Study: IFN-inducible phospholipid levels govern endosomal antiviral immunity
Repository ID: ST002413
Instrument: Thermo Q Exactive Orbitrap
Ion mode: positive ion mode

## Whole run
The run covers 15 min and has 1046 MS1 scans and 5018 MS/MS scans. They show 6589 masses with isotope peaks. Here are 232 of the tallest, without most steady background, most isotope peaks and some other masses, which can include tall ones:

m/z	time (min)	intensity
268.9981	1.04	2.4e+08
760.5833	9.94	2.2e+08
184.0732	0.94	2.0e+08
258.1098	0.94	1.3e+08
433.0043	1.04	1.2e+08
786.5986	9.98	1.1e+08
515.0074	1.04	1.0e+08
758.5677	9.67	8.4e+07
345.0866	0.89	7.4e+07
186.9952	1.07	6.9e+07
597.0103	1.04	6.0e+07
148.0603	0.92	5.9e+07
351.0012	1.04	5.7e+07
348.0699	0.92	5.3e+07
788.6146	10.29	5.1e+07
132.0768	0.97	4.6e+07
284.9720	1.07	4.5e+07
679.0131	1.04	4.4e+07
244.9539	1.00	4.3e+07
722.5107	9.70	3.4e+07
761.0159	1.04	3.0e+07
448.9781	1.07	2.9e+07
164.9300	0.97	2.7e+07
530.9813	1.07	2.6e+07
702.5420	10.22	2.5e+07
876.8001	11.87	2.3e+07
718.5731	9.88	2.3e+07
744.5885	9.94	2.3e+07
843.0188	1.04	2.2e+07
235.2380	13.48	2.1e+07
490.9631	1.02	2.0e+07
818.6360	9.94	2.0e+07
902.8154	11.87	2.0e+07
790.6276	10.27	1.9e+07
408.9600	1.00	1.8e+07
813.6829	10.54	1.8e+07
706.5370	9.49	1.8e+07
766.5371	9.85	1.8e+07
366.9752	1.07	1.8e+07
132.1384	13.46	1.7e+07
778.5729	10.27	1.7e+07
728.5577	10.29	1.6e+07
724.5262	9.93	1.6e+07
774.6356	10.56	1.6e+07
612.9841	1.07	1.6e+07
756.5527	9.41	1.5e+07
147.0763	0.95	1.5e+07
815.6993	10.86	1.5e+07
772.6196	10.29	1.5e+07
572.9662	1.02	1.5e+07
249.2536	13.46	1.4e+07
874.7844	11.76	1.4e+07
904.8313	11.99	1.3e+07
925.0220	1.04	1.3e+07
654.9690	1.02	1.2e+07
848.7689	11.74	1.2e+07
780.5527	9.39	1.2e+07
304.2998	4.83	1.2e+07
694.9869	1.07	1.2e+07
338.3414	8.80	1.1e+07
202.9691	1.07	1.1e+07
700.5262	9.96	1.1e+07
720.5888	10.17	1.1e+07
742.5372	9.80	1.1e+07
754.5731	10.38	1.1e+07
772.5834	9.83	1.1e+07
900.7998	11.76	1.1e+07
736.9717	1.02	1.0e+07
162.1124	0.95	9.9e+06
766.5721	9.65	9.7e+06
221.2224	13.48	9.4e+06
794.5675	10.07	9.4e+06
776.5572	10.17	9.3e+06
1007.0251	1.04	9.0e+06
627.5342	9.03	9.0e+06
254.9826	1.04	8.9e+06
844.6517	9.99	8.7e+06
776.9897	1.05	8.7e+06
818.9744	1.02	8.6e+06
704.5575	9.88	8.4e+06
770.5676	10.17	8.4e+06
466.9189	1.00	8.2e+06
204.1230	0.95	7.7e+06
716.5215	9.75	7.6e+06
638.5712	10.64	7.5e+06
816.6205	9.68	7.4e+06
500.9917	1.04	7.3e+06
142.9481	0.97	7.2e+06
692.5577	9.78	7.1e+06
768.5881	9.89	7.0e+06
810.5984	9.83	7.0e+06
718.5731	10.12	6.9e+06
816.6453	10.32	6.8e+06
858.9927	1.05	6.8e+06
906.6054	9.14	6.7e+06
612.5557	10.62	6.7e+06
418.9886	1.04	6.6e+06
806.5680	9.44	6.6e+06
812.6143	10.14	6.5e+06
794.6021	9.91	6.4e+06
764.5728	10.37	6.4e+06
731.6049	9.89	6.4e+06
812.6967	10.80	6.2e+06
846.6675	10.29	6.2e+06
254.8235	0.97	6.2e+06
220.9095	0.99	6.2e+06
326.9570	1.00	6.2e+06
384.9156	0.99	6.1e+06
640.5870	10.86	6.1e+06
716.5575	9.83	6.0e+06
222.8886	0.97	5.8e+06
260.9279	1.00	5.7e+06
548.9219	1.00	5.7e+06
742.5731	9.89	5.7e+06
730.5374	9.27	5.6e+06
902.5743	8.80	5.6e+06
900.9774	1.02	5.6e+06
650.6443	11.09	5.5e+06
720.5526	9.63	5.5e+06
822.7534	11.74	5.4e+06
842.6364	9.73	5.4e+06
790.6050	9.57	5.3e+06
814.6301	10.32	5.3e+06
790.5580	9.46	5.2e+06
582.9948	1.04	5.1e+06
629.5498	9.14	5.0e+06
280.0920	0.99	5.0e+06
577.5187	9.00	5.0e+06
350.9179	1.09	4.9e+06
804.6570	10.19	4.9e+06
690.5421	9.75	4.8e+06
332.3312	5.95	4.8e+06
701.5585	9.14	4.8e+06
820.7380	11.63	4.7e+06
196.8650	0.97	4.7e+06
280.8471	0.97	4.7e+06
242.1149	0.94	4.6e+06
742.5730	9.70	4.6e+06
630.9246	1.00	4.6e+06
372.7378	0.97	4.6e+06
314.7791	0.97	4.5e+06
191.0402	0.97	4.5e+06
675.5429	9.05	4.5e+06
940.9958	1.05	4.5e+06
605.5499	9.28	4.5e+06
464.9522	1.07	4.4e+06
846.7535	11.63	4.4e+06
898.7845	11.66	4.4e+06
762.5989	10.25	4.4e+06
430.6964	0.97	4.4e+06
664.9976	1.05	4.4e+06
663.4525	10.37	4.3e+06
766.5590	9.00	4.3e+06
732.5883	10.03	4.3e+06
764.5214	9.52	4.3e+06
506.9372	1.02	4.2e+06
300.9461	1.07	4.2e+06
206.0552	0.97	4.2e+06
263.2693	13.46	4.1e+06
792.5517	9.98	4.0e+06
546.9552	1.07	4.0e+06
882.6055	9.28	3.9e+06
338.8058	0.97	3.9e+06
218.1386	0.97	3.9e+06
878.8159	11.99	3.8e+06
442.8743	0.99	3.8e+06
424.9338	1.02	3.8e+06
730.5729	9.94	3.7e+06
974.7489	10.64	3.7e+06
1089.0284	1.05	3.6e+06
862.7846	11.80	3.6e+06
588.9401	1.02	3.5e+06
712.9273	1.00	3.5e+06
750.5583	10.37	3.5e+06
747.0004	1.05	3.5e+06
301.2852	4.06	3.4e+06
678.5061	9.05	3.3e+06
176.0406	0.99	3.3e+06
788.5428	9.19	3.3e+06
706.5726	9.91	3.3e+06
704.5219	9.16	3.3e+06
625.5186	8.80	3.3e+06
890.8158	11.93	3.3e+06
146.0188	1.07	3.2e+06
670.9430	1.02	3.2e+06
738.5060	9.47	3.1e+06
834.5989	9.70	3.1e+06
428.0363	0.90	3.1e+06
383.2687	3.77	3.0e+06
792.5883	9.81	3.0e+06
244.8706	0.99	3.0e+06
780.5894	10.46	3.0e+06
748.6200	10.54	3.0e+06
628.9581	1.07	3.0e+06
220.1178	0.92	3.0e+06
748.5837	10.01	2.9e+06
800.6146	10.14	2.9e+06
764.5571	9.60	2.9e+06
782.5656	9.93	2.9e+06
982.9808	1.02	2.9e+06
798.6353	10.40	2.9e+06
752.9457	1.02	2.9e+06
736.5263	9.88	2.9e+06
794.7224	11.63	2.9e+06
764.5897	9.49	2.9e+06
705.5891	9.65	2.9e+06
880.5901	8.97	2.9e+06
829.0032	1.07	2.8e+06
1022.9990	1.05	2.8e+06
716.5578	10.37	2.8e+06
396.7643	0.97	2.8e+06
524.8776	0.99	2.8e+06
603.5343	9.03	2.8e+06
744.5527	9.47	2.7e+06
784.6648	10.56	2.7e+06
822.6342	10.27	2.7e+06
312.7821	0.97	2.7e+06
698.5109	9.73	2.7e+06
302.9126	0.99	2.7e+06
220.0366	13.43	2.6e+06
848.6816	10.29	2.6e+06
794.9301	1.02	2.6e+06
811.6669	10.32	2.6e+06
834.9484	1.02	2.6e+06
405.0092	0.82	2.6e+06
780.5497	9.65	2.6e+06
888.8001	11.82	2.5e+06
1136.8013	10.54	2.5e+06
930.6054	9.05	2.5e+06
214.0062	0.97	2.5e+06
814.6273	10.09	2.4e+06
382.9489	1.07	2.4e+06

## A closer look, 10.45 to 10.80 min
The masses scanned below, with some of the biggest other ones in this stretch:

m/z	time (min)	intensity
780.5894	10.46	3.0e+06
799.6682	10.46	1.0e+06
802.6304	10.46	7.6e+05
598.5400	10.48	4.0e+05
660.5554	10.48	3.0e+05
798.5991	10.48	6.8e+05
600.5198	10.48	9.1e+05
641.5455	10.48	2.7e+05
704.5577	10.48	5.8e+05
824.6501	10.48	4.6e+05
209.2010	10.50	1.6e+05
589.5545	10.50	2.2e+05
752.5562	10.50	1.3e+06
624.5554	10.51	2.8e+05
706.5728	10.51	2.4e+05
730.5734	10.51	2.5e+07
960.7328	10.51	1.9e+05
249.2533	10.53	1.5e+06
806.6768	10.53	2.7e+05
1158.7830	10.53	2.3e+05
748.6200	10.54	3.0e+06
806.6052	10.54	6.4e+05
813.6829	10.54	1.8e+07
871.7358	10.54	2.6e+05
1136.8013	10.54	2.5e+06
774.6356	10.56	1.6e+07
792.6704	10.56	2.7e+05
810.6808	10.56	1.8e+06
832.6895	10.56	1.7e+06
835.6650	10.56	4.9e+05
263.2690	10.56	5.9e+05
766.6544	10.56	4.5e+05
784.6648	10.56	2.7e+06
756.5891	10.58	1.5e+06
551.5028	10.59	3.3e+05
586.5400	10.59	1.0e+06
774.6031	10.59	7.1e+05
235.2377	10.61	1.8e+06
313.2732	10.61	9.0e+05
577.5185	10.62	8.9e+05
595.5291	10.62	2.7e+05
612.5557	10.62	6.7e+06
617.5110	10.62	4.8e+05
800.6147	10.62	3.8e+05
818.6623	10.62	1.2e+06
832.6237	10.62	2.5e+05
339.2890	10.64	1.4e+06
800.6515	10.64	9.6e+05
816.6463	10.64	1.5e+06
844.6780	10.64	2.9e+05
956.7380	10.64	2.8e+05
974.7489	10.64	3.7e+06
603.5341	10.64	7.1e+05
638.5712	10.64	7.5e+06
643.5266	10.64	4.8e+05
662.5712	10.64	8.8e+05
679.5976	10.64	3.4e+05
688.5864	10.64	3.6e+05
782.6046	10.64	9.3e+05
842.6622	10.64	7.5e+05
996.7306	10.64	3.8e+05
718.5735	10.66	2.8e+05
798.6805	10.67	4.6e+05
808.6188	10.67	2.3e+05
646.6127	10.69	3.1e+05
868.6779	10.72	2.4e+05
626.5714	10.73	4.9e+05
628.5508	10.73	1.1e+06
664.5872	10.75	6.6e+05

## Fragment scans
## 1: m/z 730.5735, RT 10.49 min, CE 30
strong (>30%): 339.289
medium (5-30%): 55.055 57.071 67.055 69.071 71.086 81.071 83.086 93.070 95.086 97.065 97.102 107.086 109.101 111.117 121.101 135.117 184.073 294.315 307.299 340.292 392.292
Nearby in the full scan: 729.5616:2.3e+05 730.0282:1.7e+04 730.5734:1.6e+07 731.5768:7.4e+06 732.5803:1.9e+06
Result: Ion formula C41H81NO7P+; adduct and structure open.

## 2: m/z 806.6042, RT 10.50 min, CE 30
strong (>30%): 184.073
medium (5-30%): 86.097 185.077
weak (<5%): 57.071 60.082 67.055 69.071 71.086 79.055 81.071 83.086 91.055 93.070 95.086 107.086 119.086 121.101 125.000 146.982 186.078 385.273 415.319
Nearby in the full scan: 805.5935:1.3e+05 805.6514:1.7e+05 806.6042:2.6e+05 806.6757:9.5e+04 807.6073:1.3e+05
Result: Ion formula C47H85NO7P+; adduct and structure open. Confidence 0.99. Likely class: Glycerophospholipids.
Peaks: 86.097: C5H12N+; 184.073: C5H15NO4P+

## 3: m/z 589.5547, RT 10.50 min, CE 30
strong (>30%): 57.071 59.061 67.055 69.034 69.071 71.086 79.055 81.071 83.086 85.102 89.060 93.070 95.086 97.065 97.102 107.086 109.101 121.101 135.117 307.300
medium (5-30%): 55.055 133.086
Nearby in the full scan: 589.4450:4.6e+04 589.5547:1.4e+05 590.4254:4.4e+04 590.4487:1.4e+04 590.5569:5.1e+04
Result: C39H73O3+; most likely C39H72O3 as [M+H]+. No structure assigned. Confidence 0.83.
Chance of each structure for C39H72O3 [M+H]+: CCCCCCCCC=CCCCCCCCC(=O)CCCOC(=O)CCCCCCCC=CCCCCCCCC (in silico) (12%); 19-(hydroxymethyl)octatriaconta-9,29-diene-18,21-dione, CCCCCCCCC=CCCCCCCCC(=O)CC(CO)C(=O)CCCCCCCC=CCCCCCCCC (7%); CCCCCCCCC=CCCCCCCCC(=O)C(C)(CO)C(=O)CCCCCCCC=CCCCCCCCC (6%); other (75%)
Peaks: 55.055: C4H7+; 57.071: C4H9+; 67.055: C5H7+; 69.034: C4H5O+; 69.071: C5H9+; 71.086: C5H11+; 79.055: C6H7+; 81.071: C6H9+; 83.086: C6H11+; 85.102: C6H13+; 93.070: C7H9+; 95.086: C7H11+; 97.065: C6H9O+; 97.102: C7H13+; 107.086: C8H11+; 109.101: C8H13+; 121.101: C9H13+; 135.117: C10H15+; 307.300: C21H39O+

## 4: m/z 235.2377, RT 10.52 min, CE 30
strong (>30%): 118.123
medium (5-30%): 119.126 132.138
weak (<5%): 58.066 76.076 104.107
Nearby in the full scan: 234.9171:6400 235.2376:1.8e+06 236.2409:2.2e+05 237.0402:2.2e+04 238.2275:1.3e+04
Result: Ion formula probably C12H31N2O2+. This spectrum alone may not be enough to confirm it. Confidence 0.67.
Peaks: 118.123: C6H16NO+; 132.138: C7H18NO+

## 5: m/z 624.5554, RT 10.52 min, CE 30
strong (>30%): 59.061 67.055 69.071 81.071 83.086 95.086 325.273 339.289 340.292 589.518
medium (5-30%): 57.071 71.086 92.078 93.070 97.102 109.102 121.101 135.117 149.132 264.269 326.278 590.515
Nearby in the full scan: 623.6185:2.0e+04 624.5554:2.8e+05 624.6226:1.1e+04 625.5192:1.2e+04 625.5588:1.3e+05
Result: DG 17:1_18:1, C38H70O5, [M+NH4]+; diacylglycerol by its class-specific fragments.
Peaks: 57.071: C4H9+; 67.055: C5H7+; 69.071: C5H9+; 71.086: C5H11+; 81.071: C6H9+; 83.086: C6H11+; 93.070: C7H9+; 95.086: C7H11+; 97.102: C7H13+; 109.102: C8H13+; 121.101: C9H13+; 135.117: C10H15+; 149.132: C11H17+; 264.269: C18H34N+; 590.515: C37H68NO4+

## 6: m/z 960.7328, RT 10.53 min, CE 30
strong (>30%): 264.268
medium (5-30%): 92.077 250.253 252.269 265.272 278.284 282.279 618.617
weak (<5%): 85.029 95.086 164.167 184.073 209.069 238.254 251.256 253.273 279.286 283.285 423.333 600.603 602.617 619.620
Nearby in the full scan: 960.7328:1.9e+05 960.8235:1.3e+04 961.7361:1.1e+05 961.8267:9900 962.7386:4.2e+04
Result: Ion formula C53H102NO13+; adduct and structure open.

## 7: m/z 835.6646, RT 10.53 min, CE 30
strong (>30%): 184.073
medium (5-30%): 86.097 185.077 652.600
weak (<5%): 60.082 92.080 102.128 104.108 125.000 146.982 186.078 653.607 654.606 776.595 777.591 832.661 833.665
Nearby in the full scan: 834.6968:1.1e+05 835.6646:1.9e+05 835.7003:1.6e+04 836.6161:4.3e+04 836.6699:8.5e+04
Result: Ion formula probably C47H93N2NaO6P+. Confidence 0.69.
Peaks: 86.097: C5H12N+; 776.595: C44H84NNaO6P+

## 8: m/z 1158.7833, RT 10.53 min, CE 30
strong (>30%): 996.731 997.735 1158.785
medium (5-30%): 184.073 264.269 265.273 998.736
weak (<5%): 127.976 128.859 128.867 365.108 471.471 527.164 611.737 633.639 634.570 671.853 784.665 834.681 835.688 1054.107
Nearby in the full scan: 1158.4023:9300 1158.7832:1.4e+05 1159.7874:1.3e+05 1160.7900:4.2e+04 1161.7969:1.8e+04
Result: [M+Na]+ of C60H113NO18; a weak lead is CCCCCCCCCCCCCC=CC(O)C(COC1OC(CO)C(O)C(OC2OC(CO)C(O)C(O)C2O)C1OC1OC(CO)C(O)C(O)C1O)NC(=O)CCCCCCCCCCCCCCCCCCCCCCC or something close to it. Confidence 0.51. Likely class: Sphingolipids.
Chance of each structure for C60H113NO18 [M+Na]+: CCCCCCCCCCCCCC=CC(O)C(COC1OC(CO)C(O)C(OC2OC(CO)C(O)C(O)C2O)C1OC1OC(CO)C(O)C(O)C1O)NC(=O)CCCCCCCCCCCCCCCCCCCCCCC (32%); CCCCCCCCCCCCCC=CC(O)C(COC1OC(COC2OC(CO)C(OC3OC(CO)C(O)C(O)C3O)C(O)C2O)C(O)C(O)C1O)NC(=O)CCCCCCCCCCCCCCCCCCCCCCC (9%); CCCCCCCCCCCCCC=CC(O)C(COC1OC(CO)C(OC2OC(CO)C(OC3OC(CO)C(O)C(O)C3O)C(O)C2O)C(O)C1O)NC(=O)CCCCCCCCCCCCCCCCCCCCCCC (7%); iGb3Cer d18:1/24:0, CCCCCCCCCCCCCC=CC(O)C(COC1OC(CO)C(OC2OC(CO)C(O)C(OC3OC(CO)C(O)C(O)C3O)C2O)C(O)C1O)NC(=O)CCCCCCCCCCCCCCCCCCCCCCC (5%); other (47%)
Peaks: 264.269: C18H34N+; 834.681: C48H93NNaO8+; 835.688: C47H95O11+; 1158.785: C60H113NNaO18+ (precursor)

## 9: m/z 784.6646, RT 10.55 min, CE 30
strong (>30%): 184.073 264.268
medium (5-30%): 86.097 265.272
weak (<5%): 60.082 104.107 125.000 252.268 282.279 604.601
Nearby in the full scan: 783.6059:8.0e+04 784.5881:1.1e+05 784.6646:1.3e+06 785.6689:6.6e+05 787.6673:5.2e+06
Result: HexCer 18:1;O2/22:0, C46H89NO8, [M+H]+; hexosylceramide by its class-specific fragments.
Peaks: 252.268: C17H34N+

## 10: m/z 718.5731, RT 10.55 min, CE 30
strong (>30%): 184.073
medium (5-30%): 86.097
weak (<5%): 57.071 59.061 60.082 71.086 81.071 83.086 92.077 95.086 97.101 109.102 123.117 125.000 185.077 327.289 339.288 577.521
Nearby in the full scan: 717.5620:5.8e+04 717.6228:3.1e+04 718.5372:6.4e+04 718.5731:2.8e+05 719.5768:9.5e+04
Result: Level 3: PC O-32:1 | C40H80NO7P | [M+H]+.
Peaks: 86.097: C5H12N+; 184.073: C5H15NO4P+

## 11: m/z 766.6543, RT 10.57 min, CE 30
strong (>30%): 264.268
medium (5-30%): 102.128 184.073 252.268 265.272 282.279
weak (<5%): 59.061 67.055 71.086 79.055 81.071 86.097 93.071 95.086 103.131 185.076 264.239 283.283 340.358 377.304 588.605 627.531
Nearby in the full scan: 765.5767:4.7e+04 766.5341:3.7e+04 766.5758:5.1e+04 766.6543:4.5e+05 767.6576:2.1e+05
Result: Ion formula probably C46H88NO7+.

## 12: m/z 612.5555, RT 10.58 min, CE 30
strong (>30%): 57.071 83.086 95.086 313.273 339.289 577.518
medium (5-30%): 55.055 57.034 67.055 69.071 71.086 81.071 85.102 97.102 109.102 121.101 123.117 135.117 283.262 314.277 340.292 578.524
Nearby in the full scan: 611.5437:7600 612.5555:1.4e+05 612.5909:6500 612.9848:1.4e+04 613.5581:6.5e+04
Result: Lipid: DG 16:0_18:1 (C37H70O5, [M+NH4]+).
Peaks: 55.055: C4H7+; 57.034: C3H5O+; 57.071: C4H9+; 67.055: C5H7+; 69.071: C5H9+; 71.086: C5H11+; 81.071: C6H9+; 83.086: C6H11+; 85.102: C6H13+; 95.086: C7H11+; 97.102: C7H13+; 109.102: C8H13+; 121.101: C9H13+; 123.117: C9H15+; 135.117: C10H15+; 339.289: C21H39O3+

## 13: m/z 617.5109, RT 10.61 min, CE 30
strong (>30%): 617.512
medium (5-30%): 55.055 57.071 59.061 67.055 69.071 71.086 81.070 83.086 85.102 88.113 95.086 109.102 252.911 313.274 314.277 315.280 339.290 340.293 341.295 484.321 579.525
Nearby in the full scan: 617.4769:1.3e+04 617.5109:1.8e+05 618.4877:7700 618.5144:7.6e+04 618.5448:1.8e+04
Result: Comes out with scan 12, and together they fit one molecule, C37H70O5, as [M+NH4]+ there and [M+Na]+ here. The ion is then C37H70NaO5+.
Peaks: 55.055: C4H7+; 57.071: C4H9+; 67.055: C5H7+; 69.071: C5H9+; 71.086: C5H11+; 81.070: C6H9+; 83.086: C6H11+; 85.102: C6H13+; 95.086: C7H11+; 109.102: C8H13+; 313.274: C19H37O3+; 617.512: C37H70NaO5+ (precursor)

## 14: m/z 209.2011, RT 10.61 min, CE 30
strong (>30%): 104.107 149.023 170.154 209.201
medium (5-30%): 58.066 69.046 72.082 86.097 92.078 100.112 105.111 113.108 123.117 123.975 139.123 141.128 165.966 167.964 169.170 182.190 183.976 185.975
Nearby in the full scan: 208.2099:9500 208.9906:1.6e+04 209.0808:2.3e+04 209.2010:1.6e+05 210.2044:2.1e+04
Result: Ion formula probably C13H25N2+. This spectrum alone may not be enough to confirm it. Much of the strong signal is not assigned to this ion.

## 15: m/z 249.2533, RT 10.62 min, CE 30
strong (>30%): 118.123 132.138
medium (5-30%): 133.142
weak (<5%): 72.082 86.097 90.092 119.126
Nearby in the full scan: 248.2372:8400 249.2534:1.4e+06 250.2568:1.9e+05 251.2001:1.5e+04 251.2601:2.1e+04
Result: Low-mass fragments fit 132.138 C7H18NO+, 118.123 C6H16NO+.

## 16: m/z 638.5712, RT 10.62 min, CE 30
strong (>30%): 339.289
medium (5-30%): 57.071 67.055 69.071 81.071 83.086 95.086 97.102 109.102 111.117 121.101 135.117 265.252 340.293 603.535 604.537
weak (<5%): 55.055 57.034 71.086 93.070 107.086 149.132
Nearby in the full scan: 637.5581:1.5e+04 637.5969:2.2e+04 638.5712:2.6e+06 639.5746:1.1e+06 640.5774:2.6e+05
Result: diacylglycerol; DG 18:1_18:1; C39H72O5; [M+NH4]+.
Peaks: 55.055: C4H7+; 57.034: C3H5O+; 57.071: C4H9+; 67.055: C5H7+; 69.071: C5H9+; 71.086: C5H11+; 81.071: C6H9+; 83.086: C6H11+; 93.070: C7H9+; 95.086: C7H11+; 97.102: C7H13+; 107.086: C8H11+; 109.102: C8H13+; 111.117: C8H15+; 121.101: C9H13+; 135.117: C10H15+; 149.132: C11H17+; 265.252: C18H33O+; 339.289: C21H39O3+; 603.535: C39H71O4+

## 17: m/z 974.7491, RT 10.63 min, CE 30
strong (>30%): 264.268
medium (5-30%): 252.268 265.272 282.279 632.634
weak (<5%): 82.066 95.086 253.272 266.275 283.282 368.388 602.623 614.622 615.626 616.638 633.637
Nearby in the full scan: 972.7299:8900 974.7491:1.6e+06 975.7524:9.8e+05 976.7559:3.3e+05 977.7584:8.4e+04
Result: Ion formula C54H104NO13+; adduct and structure open.

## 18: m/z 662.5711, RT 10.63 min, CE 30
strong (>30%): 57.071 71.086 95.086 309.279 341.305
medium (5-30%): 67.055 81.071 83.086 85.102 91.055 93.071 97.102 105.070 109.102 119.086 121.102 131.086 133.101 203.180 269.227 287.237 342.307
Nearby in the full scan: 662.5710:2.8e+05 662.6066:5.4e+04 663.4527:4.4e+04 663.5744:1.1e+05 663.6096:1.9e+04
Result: Ion formula probably C41H76NO5+.
Peaks: 57.071: C4H9+; 67.055: C5H7+; 71.086: C5H11+; 81.071: C6H9+; 83.086: C6H11+; 85.102: C6H13+; 91.055: C7H7+; 93.071: C7H9+; 95.086: C7H11+; 97.102: C7H13+; 105.070: C8H9+; 109.102: C8H13+; 119.086: C9H11+; 121.102: C9H13+; 131.086: C10H11+; 133.101: C10H13+; 203.180: C15H23+; 269.227: C20H29+; 287.237: C20H31O+; 309.279: C20H37O2+; 341.305: C21H41O3+

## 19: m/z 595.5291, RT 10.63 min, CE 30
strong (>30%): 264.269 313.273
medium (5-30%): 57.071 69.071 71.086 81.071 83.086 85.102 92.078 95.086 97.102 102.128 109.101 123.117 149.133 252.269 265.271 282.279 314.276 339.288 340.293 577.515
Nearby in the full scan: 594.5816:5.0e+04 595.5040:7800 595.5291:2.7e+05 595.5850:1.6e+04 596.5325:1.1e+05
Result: Appears at about the same time as scan 12, and the two masses fit one molecule, C37H70O5, as [M+NH4]+ there and [M+H]+ here. So this ion is probably C37H71O5+.

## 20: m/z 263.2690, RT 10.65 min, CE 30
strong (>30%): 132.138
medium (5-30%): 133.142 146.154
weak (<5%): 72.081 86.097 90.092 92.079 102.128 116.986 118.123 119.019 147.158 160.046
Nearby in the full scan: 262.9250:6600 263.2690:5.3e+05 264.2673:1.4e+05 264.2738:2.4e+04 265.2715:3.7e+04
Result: C14H35N2O2+; most likely C7H17NO as [2M+H]+. No structure assigned. Another ion of the same compound would help confirm this. Confidence 0.72.
Peaks: 132.138: C7H18NO+; 146.154: C8H20NO+

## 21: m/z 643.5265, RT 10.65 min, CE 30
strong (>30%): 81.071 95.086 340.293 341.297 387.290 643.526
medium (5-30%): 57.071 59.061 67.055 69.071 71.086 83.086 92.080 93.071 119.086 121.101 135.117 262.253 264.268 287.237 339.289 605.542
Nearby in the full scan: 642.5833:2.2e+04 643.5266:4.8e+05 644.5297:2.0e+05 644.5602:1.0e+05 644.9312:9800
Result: Elutes with scan 16, and together they fit one molecule, C39H72O5, as [M+NH4]+ there and [M+Na]+ here. That would make the ion C39H72NaO5+.
Peaks: 57.071: C4H9+; 67.055: C5H7+; 69.071: C5H9+; 71.086: C5H11+; 81.071: C6H9+; 83.086: C6H11+; 93.071: C7H9+; 95.086: C7H11+; 119.086: C9H11+; 121.101: C9H13+; 135.117: C10H15+; 287.237: C20H31O+; 339.289: C19H40NaO3+; 387.290: C23H40NaO3+; 643.526: C39H72NaO5+ (precursor)

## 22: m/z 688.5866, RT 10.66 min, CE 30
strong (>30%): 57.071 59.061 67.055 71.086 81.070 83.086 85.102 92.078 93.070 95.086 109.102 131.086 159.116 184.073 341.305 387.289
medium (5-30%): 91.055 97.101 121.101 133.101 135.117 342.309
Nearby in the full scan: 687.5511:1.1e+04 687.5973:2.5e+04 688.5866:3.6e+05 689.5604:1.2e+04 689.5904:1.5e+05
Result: Low-mass fragments fit 135.117 C10H15+, 133.101 C10H13+, 131.086 C10H11+, 121.101 C9H13+, 109.102 C8H13+, 97.101 C7H13+, 95.086 C7H11+, 93.070 C7H9+, 91.055 C7H7+, 85.102 C6H13+, 83.086 C6H11+, 81.070 C6H9+, 71.086 C5H11+, 67.055 C5H7+, 59.061 C2H7N2+, 57.071 C4H9+. Commonly read as 91.055 (benzyl or tropylium), though other structures fit.

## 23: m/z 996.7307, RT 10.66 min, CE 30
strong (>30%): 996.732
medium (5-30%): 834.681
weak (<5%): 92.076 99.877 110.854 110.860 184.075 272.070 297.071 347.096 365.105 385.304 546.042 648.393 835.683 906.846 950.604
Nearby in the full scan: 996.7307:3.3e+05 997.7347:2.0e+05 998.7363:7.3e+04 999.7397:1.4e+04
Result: C54H103NNaO13+; most likely C54H103NO13 as [M+Na]+. No structure assigned.

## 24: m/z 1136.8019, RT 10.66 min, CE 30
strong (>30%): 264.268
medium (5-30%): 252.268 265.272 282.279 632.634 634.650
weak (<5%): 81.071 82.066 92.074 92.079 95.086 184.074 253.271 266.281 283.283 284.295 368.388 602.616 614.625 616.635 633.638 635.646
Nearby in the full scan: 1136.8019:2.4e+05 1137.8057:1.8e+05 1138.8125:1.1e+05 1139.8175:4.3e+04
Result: Elutes with scan 8, and together they fit one molecule, C60H113NO18, as [M+Na]+ there and [M+H]+ here. So this ion is probably C60H114NO18+.

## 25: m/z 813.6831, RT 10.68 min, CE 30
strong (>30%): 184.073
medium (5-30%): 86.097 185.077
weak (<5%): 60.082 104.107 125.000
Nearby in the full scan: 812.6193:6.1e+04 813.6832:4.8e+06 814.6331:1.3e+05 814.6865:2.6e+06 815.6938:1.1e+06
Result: Lipid: SM 42:2;O2 (C47H93N2O6P, [M+H]+).
Peaks: 86.097: C5H12N+; 184.073: C5H15NO4P+

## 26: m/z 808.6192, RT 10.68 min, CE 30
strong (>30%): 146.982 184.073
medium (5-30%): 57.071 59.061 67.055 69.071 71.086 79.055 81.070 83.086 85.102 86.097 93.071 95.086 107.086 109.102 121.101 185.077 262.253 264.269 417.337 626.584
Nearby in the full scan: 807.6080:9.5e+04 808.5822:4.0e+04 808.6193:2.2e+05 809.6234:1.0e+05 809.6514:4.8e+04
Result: Ion formula probably C47H87NO7P+.
Peaks: 57.071: C4H9+; 67.055: C5H7+; 69.071: C5H9+; 71.086: C5H11+; 79.055: C6H7+; 81.070: C6H9+; 83.086: C6H11+; 85.102: C6H13+; 86.097: C5H12N+; 93.071: C7H9+; 95.086: C7H11+; 107.086: C8H11+; 109.102: C8H13+; 121.101: C9H13+; 184.073: C5H15NO4P+; 264.269: C18H34N+; 417.337: C27H45O3+

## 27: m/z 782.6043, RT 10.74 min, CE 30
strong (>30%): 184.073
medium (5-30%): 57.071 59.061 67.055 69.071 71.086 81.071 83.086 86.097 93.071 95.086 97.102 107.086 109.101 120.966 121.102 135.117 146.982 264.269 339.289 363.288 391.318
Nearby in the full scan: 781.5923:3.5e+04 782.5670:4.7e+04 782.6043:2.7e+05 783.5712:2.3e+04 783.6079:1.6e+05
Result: Tentatively the lipid PE 40:2 (C45H86NO8P, [M+H-H2O]+). Confidence 0.58.
Peaks: 57.071: C4H9+; 67.055: C5H7+; 69.071: C5H9+; 71.086: C5H11+; 81.071: C6H9+; 83.086: C6H11+; 86.097: C5H12N+; 93.071: C7H9+; 95.086: C7H11+; 97.102: C7H13+; 107.086: C8H11+; 109.101: C8H13+; 121.102: C9H13+; 135.117: C10H15+; 184.073: C5H15NO4P+; 264.269: C18H34N+; 339.289: C21H39O3+

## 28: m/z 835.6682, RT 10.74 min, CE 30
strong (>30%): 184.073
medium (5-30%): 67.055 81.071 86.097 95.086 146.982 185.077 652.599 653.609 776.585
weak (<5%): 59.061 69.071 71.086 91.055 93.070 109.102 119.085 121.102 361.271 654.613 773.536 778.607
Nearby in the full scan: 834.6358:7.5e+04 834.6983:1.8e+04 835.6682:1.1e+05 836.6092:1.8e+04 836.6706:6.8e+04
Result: Appears at about the same time as scan 25, and together they fit one molecule, C47H93N2O6P, as [M+H]+ there and [M+Na]+ here. The ion is then C47H93N2NaO6P+.
Peaks: 67.055: C5H7+; 81.071: C6H9+; 86.097: C5H12N+; 95.086: C7H11+; 109.102: C8H13+

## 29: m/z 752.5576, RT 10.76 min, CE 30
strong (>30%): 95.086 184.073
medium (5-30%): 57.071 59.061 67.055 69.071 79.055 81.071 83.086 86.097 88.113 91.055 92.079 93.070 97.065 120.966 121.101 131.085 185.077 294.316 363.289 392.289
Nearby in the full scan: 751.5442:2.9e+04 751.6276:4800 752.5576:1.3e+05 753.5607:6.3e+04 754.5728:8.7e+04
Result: Ion formula probably C43H79NO7P+. Confidence 0.57.
Peaks: 57.071: C4H9+; 67.055: C5H7+; 69.071: C5H9+; 79.055: C6H7+; 81.071: C6H9+; 83.086: C6H11+; 86.097: C5H12N+; 88.113: C5H14N+; 91.055: C7H7+; 93.070: C7H9+; 95.086: C7H11+; 97.065: C6H9O+; 121.101: C9H13+; 131.085: C10H11+; 184.073: C5H15NO4P+; 294.316: C20H40N+; 363.289: C23H39O3+

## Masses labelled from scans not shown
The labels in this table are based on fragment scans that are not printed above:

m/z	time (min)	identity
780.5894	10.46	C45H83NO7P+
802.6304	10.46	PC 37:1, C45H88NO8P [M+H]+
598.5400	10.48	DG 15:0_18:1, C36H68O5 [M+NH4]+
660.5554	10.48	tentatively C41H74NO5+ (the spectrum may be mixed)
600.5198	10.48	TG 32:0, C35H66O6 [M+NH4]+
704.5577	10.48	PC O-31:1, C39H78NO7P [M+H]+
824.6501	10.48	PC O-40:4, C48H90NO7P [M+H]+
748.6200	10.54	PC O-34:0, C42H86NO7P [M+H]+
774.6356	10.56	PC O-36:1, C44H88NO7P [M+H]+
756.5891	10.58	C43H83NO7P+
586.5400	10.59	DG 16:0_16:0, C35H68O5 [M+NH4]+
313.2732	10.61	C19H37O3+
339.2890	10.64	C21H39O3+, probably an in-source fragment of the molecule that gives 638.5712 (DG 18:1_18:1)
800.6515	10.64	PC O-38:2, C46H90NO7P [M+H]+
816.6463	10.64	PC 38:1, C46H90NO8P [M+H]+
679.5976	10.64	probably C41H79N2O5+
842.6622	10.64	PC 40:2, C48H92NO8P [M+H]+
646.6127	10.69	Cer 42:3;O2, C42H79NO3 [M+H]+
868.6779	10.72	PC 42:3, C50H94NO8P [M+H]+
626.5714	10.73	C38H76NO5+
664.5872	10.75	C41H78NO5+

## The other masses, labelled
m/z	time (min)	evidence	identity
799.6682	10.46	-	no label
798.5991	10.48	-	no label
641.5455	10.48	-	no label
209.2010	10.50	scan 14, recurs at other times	tentatively C13H25N2+ (the spectrum may be mixed) (perhaps background, or a peak's tail)
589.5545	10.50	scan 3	probably C39H72O3 [M+H]+
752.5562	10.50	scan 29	tentatively C43H79NO7P+
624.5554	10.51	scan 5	DG 17:1_18:1, C38H70O5 [M+NH4]+
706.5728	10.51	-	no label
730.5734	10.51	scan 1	probably C41H81NO7P+
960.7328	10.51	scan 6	probably C53H102NO13+
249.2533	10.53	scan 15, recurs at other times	no label (perhaps background, or a peak's tail)
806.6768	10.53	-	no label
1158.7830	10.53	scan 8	tentatively CCCCCCCCCCCCCC=CC(O)C(COC1OC(CO)C(O)C(OC2OC(CO)C(O)C(O)C2O)C1OC1OC(CO)C(O)C(O)C1O)NC(=O)CCCCCCCCCCCCCCCCCCCCCCC or an isomer, C60H113NO18 [M+Na]+
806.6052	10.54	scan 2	C47H85NO7P+
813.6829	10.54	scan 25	SM 42:2;O2, C47H93N2O6P [M+H]+
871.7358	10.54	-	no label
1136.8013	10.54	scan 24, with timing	probably [M+H]+ of the molecule that gives 1158.7830 (C60H113NO18)
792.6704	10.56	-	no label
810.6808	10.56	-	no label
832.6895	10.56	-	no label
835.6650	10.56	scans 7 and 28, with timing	probably [M+Na]+ of the molecule that gives 813.6829 (SM 42:2;O2)
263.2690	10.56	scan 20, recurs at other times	probably C7H17NO [2M+H]+ (perhaps background, or a peak's tail)
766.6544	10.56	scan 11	tentatively C46H88NO7+
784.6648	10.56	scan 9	HexCer 18:1;O2/22:0, C46H89NO8 [M+H]+
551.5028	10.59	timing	probably [M+H-H2O]+ of the molecule that gives 586.5400 (DG 16:0_16:0)
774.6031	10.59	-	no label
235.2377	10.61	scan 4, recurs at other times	tentatively C12H31N2O2+ (perhaps background, or a peak's tail)
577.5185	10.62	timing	probably [M+H-H2O]+ of the molecule that gives 612.5557 (DG 16:0_18:1)
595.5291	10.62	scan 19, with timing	probably [M+H]+ of the molecule that gives 612.5557 (DG 16:0_18:1)
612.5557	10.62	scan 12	DG 16:0_18:1, C37H70O5 [M+NH4]+
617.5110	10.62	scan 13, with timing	probably [M+Na]+ of the molecule that gives 612.5557 (DG 16:0_18:1)
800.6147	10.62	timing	probably [M+H]+ of the molecule that gives 782.6046 (tentatively PE 40:2)
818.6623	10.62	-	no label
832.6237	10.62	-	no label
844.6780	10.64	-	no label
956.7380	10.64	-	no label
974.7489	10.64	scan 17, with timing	probably [M+H]+ of the molecule that gives 996.7306 (C54H103NO13)
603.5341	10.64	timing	probably [M+H-H2O]+ of the molecule that gives 638.5712 (DG 18:1_18:1)
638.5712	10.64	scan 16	DG 18:1_18:1, C39H72O5 [M+NH4]+
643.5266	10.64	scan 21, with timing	probably [M+Na]+ of the molecule that gives 638.5712 (DG 18:1_18:1)
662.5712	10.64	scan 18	tentatively C41H76NO5+
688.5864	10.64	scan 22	no label
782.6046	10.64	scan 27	tentatively PE 40:2, C45H86NO8P [M+H-H2O]+
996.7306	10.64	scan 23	probably C54H103NO13 [M+Na]+
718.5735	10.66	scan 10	PC O-32:1, C40H80NO7P [M+H]+
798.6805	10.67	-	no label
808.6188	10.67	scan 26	tentatively C47H87NO7P+
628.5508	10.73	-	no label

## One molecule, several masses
- At 10.53 min, 2 masses probably come from one molecule, tentatively CCCCCCCCCCCCCC=CC(O)C(COC1OC(CO)C(O)C(OC2OC(CO)C(O)C(O)C2O)C1OC1OC(CO)C(O)C(O)C1O)NC(=O)CCCCCCCCCCCCCCCCCCCCCCC or an isomer (C60H113NO18): 1158.7830 [M+Na]+ and 1136.8013 [M+H]+.
- At 10.54 min, 2 masses probably come from one molecule, SM 42:2;O2 (C47H93N2O6P): 813.6829 [M+H]+ and 835.6650 [M+Na]+.
- At 10.59 min, 2 masses probably come from one molecule, DG 16:0_16:0 (C35H68O5): 586.5400 [M+NH4]+ and 551.5028 [M+H-H2O]+.
- At 10.62 min, 4 masses probably come from one molecule, DG 16:0_18:1 (C37H70O5): 612.5557 [M+NH4]+, 595.5291 [M+H]+, 617.5110 [M+Na]+ and 577.5185 [M+H-H2O]+.
- At 10.64 min, 4 masses probably come from one molecule, DG 18:1_18:1 (C39H72O5): 638.5712 [M+NH4]+, 643.5266 [M+Na]+, 603.5341 [M+H-H2O]+ and 339.2890 fragment.
- At 10.64 min, 2 masses probably come from one molecule, tentatively PE 40:2 (C45H86NO8P): 782.6046 [M+H-H2O]+ and 800.6147 [M+H]+.
- At 10.64 min, 2 masses probably come from one molecule, C54H103NO13: 996.7306 [M+Na]+ and 974.7489 [M+H]+.